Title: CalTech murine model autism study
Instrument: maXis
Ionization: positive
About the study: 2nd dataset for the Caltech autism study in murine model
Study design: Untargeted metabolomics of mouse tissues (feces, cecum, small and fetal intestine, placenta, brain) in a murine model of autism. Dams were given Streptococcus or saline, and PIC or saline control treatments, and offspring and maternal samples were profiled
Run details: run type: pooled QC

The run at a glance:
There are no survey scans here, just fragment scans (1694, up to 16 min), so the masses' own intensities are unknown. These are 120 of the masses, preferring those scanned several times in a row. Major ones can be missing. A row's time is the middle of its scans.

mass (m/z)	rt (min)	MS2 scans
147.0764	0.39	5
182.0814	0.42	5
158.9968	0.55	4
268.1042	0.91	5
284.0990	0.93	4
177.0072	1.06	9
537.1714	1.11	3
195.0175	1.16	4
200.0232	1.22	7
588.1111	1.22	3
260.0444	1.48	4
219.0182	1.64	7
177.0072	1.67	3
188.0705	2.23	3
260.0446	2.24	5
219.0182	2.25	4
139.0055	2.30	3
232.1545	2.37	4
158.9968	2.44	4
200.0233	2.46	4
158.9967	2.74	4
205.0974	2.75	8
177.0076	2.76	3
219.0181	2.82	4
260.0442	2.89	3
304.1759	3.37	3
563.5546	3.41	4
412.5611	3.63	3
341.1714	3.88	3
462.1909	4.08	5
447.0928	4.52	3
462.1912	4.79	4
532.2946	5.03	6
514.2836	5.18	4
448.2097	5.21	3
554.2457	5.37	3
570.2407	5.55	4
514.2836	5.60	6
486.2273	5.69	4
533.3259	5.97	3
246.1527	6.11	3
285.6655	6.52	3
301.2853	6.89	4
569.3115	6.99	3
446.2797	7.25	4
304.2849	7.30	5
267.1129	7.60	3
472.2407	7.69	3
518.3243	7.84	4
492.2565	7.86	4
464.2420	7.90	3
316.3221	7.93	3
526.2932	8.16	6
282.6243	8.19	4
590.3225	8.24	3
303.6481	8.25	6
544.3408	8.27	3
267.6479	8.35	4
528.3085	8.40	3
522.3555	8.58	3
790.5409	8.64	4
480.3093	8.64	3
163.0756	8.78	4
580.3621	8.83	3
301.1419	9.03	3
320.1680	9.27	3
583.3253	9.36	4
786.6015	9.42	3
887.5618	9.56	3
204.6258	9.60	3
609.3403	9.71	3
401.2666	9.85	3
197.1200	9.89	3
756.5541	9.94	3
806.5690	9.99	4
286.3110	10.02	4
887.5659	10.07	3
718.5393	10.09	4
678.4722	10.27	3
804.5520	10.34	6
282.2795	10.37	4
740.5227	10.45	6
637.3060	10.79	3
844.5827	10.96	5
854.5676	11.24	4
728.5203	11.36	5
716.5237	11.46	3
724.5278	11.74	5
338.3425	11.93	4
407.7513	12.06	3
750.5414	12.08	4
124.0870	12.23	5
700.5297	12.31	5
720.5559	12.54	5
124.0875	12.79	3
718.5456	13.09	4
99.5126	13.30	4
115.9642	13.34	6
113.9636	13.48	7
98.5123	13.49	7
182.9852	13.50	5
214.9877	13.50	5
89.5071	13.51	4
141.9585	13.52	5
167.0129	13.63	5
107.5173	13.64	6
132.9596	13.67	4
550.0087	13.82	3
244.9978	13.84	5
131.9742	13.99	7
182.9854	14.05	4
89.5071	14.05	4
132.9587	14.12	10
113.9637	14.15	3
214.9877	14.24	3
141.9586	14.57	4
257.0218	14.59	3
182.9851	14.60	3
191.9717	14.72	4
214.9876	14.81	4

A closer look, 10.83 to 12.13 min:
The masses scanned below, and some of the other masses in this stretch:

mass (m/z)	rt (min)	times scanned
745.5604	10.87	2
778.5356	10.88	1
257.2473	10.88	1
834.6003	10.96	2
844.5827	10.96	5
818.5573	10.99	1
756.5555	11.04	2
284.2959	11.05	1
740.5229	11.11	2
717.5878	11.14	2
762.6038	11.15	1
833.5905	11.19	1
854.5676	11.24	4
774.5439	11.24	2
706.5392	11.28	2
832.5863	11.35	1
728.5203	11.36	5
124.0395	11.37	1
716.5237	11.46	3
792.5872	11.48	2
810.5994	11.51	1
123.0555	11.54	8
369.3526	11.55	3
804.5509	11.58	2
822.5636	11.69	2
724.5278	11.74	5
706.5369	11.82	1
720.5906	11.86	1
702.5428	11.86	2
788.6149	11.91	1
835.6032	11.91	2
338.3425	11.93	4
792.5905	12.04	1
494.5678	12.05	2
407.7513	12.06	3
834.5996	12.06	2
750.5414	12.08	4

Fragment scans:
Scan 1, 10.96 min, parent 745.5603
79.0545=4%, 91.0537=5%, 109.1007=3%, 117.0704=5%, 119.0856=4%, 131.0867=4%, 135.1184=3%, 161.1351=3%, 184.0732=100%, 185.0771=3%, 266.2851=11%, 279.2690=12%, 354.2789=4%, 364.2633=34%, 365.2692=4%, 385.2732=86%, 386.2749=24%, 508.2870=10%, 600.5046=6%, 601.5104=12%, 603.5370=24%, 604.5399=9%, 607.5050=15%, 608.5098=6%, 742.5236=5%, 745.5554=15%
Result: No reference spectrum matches. No confident formula.

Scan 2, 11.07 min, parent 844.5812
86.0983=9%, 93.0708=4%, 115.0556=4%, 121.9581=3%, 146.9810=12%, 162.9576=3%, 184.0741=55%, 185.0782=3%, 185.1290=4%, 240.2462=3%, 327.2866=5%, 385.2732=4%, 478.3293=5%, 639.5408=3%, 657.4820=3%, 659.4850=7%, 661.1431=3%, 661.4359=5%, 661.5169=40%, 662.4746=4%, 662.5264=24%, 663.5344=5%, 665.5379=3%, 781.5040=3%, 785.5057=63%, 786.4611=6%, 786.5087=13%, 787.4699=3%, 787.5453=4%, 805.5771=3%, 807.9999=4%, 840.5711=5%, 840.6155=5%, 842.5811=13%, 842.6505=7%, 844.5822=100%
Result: Likely formula C47H84NO8P ([M+Na]+, ion C47H84NNaO8P+). Confidence 0.74. Likely class: Glycerophospholipids.
Assigned peaks: 146.9810 C2H5NaO4P+ | 785.5057 C44H75NaO8P+ | 805.5771 C47H82O8P+ | 844.5822 C47H84NNaO8P+ (precursor)

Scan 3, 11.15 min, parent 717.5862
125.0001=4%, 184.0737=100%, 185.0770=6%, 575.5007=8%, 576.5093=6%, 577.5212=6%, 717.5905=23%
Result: A weak lead: SM 35:1;O2, C40H81N2O6P, [M+H]+. A better scan would help confirm this. Confidence 0.65.
Assigned peaks: 125.0001 C2H6O4P+ | 184.0737 C5H15NO4P+ | 576.5093 C33H71NO4P+ | 717.5905 C40H82N2O6P+ (precursor)

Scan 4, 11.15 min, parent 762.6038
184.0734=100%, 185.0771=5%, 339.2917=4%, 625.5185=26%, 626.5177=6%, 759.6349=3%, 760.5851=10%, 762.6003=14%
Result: Level 3: PC 34:0 | C42H84NO8P | [M+H]+. Sum composition; the individual chains are not resolved.
Assigned peaks: 184.0734 C5H15NO4P+ | 762.6003 C42H85NO8P+ (precursor)

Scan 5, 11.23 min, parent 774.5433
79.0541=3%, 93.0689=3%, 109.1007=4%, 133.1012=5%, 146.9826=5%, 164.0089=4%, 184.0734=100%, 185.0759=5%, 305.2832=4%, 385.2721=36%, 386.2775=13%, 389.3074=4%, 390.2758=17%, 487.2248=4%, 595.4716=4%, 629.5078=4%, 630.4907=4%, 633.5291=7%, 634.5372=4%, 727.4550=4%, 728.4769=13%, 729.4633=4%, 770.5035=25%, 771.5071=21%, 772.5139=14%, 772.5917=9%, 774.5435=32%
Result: Composition C45H77NO7P+; not identified further. Confidence 0.97. Likely class: Glycerophospholipids.
Assigned peaks: 109.1007 C8H13+ | 133.1012 C10H13+ | 184.0734 C5H15NO4P+ | 390.2758 C20H41NO4P+ | 728.4769 C43H69O7P+• | 774.5435 C45H77NO7P+ (precursor)

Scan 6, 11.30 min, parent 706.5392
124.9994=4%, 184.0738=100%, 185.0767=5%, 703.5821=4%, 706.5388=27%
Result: Level 3: PC 30:0 | C38H76NO8P | [M+H]+. Only the total of carbons and double bonds is known.
Assigned peaks: 184.0738 C5H15NO4P+ | 706.5388 C38H77NO8P+ (precursor)

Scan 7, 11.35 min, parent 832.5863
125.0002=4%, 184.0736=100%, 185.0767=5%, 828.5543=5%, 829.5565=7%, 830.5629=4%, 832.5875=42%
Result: Likely formula C48H82NO8P ([M+H]+, ion C48H83NO8P+). Confidence 0.97. Likely class: Glycerophospholipids.
Assigned peaks: 125.0002 C2H6O4P+ | 184.0736 C5H15NO4P+ | 832.5875 C48H83NO8P+ (precursor)

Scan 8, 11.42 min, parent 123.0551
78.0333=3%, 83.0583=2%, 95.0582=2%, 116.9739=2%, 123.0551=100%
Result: Likely formula C6H6N2O ([M+H]+, ion C6H7N2O+).

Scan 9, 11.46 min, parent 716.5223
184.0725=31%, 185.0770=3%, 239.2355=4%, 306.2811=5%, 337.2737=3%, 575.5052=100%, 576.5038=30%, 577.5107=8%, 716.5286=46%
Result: Composition C39H75NO8P+; not identified further. Confidence 1.00. Likely class: Glycerophospholipids.
Assigned peaks: 184.0725 C5H15NO4P+ | 239.2355 C16H31O+ | 575.5052 C37H67O4+ | 716.5286 C39H75NO8P+ (precursor)

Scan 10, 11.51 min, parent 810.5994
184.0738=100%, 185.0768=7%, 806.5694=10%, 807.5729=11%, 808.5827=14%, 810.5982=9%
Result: Fragments are those of a phosphatidylcholine. Mass fits PC 38:4, C46H84NO8P, as [M+H]+.
Assigned peaks: 184.0738 C5H15NO4P+ | 810.5982 C46H85NO8P+ (precursor)

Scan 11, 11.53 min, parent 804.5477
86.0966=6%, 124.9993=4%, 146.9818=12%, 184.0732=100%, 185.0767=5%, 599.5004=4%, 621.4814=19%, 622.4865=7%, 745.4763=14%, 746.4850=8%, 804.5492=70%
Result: Composition C44H80NNaO8P+; not identified further. Confidence 0.98. Likely class: Glycerophospholipids.
Assigned peaks: 86.0966 C5H12N+ | 146.9818 C2H5NaO4P+ | 745.4763 C41H71NaO8P+ | 804.5492 C44H80NNaO8P+ (precursor)

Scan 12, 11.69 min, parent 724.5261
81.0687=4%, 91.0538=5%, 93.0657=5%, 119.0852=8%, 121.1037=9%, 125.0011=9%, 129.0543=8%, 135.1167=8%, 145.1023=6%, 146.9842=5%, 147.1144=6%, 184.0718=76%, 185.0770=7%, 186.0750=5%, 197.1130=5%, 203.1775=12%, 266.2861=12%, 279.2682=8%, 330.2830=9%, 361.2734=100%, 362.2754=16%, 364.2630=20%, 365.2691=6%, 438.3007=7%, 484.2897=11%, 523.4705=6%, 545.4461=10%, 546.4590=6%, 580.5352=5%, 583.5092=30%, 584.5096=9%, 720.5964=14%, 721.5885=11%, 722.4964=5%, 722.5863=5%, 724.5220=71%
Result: Composition C41H75NO7P+; not identified further. Confidence 0.99. Likely class: Glycerophospholipids.
Assigned peaks: 91.0538 C7H7+ | 119.0852 C9H11+ | 129.0543 C6H9O3+ | 135.1167 C10H15+ | 146.9842 C4H4O4P+ | 279.2682 C19H35O+ | 361.2734 C23H37O3+ | 364.2630 C25H34NO+ | 523.4705 C33H63O4+ | 583.5092 C39H67O3+ | 724.5220 C41H75NO7P+ (precursor)

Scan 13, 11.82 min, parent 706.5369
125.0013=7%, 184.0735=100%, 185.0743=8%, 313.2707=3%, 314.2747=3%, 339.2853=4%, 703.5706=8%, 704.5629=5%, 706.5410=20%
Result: Level 3: PC 30:0 | C38H76NO8P | [M+H]+. Only the total of carbons and double bonds is known.
Assigned peaks: 184.0735 C5H15NO4P+ | 706.5410 C38H77NO8P+ (precursor)

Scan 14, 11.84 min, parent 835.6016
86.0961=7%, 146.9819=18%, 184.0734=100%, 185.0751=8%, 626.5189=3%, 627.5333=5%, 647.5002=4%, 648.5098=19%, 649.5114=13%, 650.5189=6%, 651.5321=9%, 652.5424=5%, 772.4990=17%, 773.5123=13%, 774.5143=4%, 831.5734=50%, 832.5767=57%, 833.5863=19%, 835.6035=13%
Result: Best ion formula, uncertain: C48H85NO8P+. The selected precursor is its M+1 isotope peak.

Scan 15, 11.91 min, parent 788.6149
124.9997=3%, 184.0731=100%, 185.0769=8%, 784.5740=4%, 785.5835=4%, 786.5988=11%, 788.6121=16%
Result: phosphatidylcholine; PC 36:1; C44H86NO8P; [M+H]+. Sum composition; the individual chains are not resolved.
Assigned peaks: 184.0731 C5H15NO4P+ | 788.6121 C44H87NO8P+ (precursor)

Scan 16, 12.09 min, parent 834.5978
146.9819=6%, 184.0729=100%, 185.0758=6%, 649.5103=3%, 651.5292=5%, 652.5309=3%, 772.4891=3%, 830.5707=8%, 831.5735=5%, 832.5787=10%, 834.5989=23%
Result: Lipid PC 40:6 (C48H84NO8P, [M+H]+); chains and positions are not fixed. Confidence 0.94.
Assigned peaks: 184.0729 C5H15NO4P+ | 834.5989 C48H85NO8P+ (precursor)

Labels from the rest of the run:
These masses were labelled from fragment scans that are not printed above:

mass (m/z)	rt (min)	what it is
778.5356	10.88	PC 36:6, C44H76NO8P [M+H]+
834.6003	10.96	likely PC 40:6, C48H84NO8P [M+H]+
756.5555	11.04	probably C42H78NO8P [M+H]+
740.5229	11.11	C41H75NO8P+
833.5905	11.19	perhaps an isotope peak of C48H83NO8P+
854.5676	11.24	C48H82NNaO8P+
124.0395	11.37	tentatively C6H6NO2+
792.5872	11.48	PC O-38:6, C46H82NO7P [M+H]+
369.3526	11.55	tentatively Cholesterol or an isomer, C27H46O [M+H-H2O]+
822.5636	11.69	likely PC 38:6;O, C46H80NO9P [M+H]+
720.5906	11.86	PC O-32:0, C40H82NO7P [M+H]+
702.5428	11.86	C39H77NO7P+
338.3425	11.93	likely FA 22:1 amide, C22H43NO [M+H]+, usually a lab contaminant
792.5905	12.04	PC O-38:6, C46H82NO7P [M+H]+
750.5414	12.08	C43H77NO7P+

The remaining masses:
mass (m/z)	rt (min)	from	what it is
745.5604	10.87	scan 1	no label
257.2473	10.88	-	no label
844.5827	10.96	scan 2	probably C47H84NO8P [M+Na]+
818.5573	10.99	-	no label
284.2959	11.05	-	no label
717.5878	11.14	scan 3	tentatively SM 35:1;O2, C40H81N2O6P [M+H]+
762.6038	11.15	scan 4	PC 34:0, C42H84NO8P [M+H]+
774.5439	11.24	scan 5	C45H77NO7P+
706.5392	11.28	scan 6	PC 30:0, C38H76NO8P [M+H]+
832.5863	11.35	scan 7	probably C48H82NO8P [M+H]+
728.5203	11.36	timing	probably [M+Na]+ of the molecule that gives 706.5392 (PC 30:0)
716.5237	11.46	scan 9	C39H75NO8P+
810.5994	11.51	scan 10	PC 38:4, C46H84NO8P [M+H]+
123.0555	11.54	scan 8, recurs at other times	probably C6H6N2O [M+H]+ (perhaps background, or a peak's tail)
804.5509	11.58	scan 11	C44H80NNaO8P+
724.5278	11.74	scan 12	C41H75NO7P+
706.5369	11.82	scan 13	PC 30:0, C38H76NO8P [M+H]+
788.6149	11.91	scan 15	PC 36:1, C44H86NO8P [M+H]+
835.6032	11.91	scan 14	perhaps an isotope peak of C48H85NO8P+
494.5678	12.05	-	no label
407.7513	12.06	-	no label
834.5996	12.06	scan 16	PC 40:6, C48H84NO8P [M+H]+

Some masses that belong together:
- At 11.28 min, 2 masses probably come from one molecule, PC 30:0 (C38H76NO8P): 706.5392 [M+H]+ and 728.5203 [M+Na]+.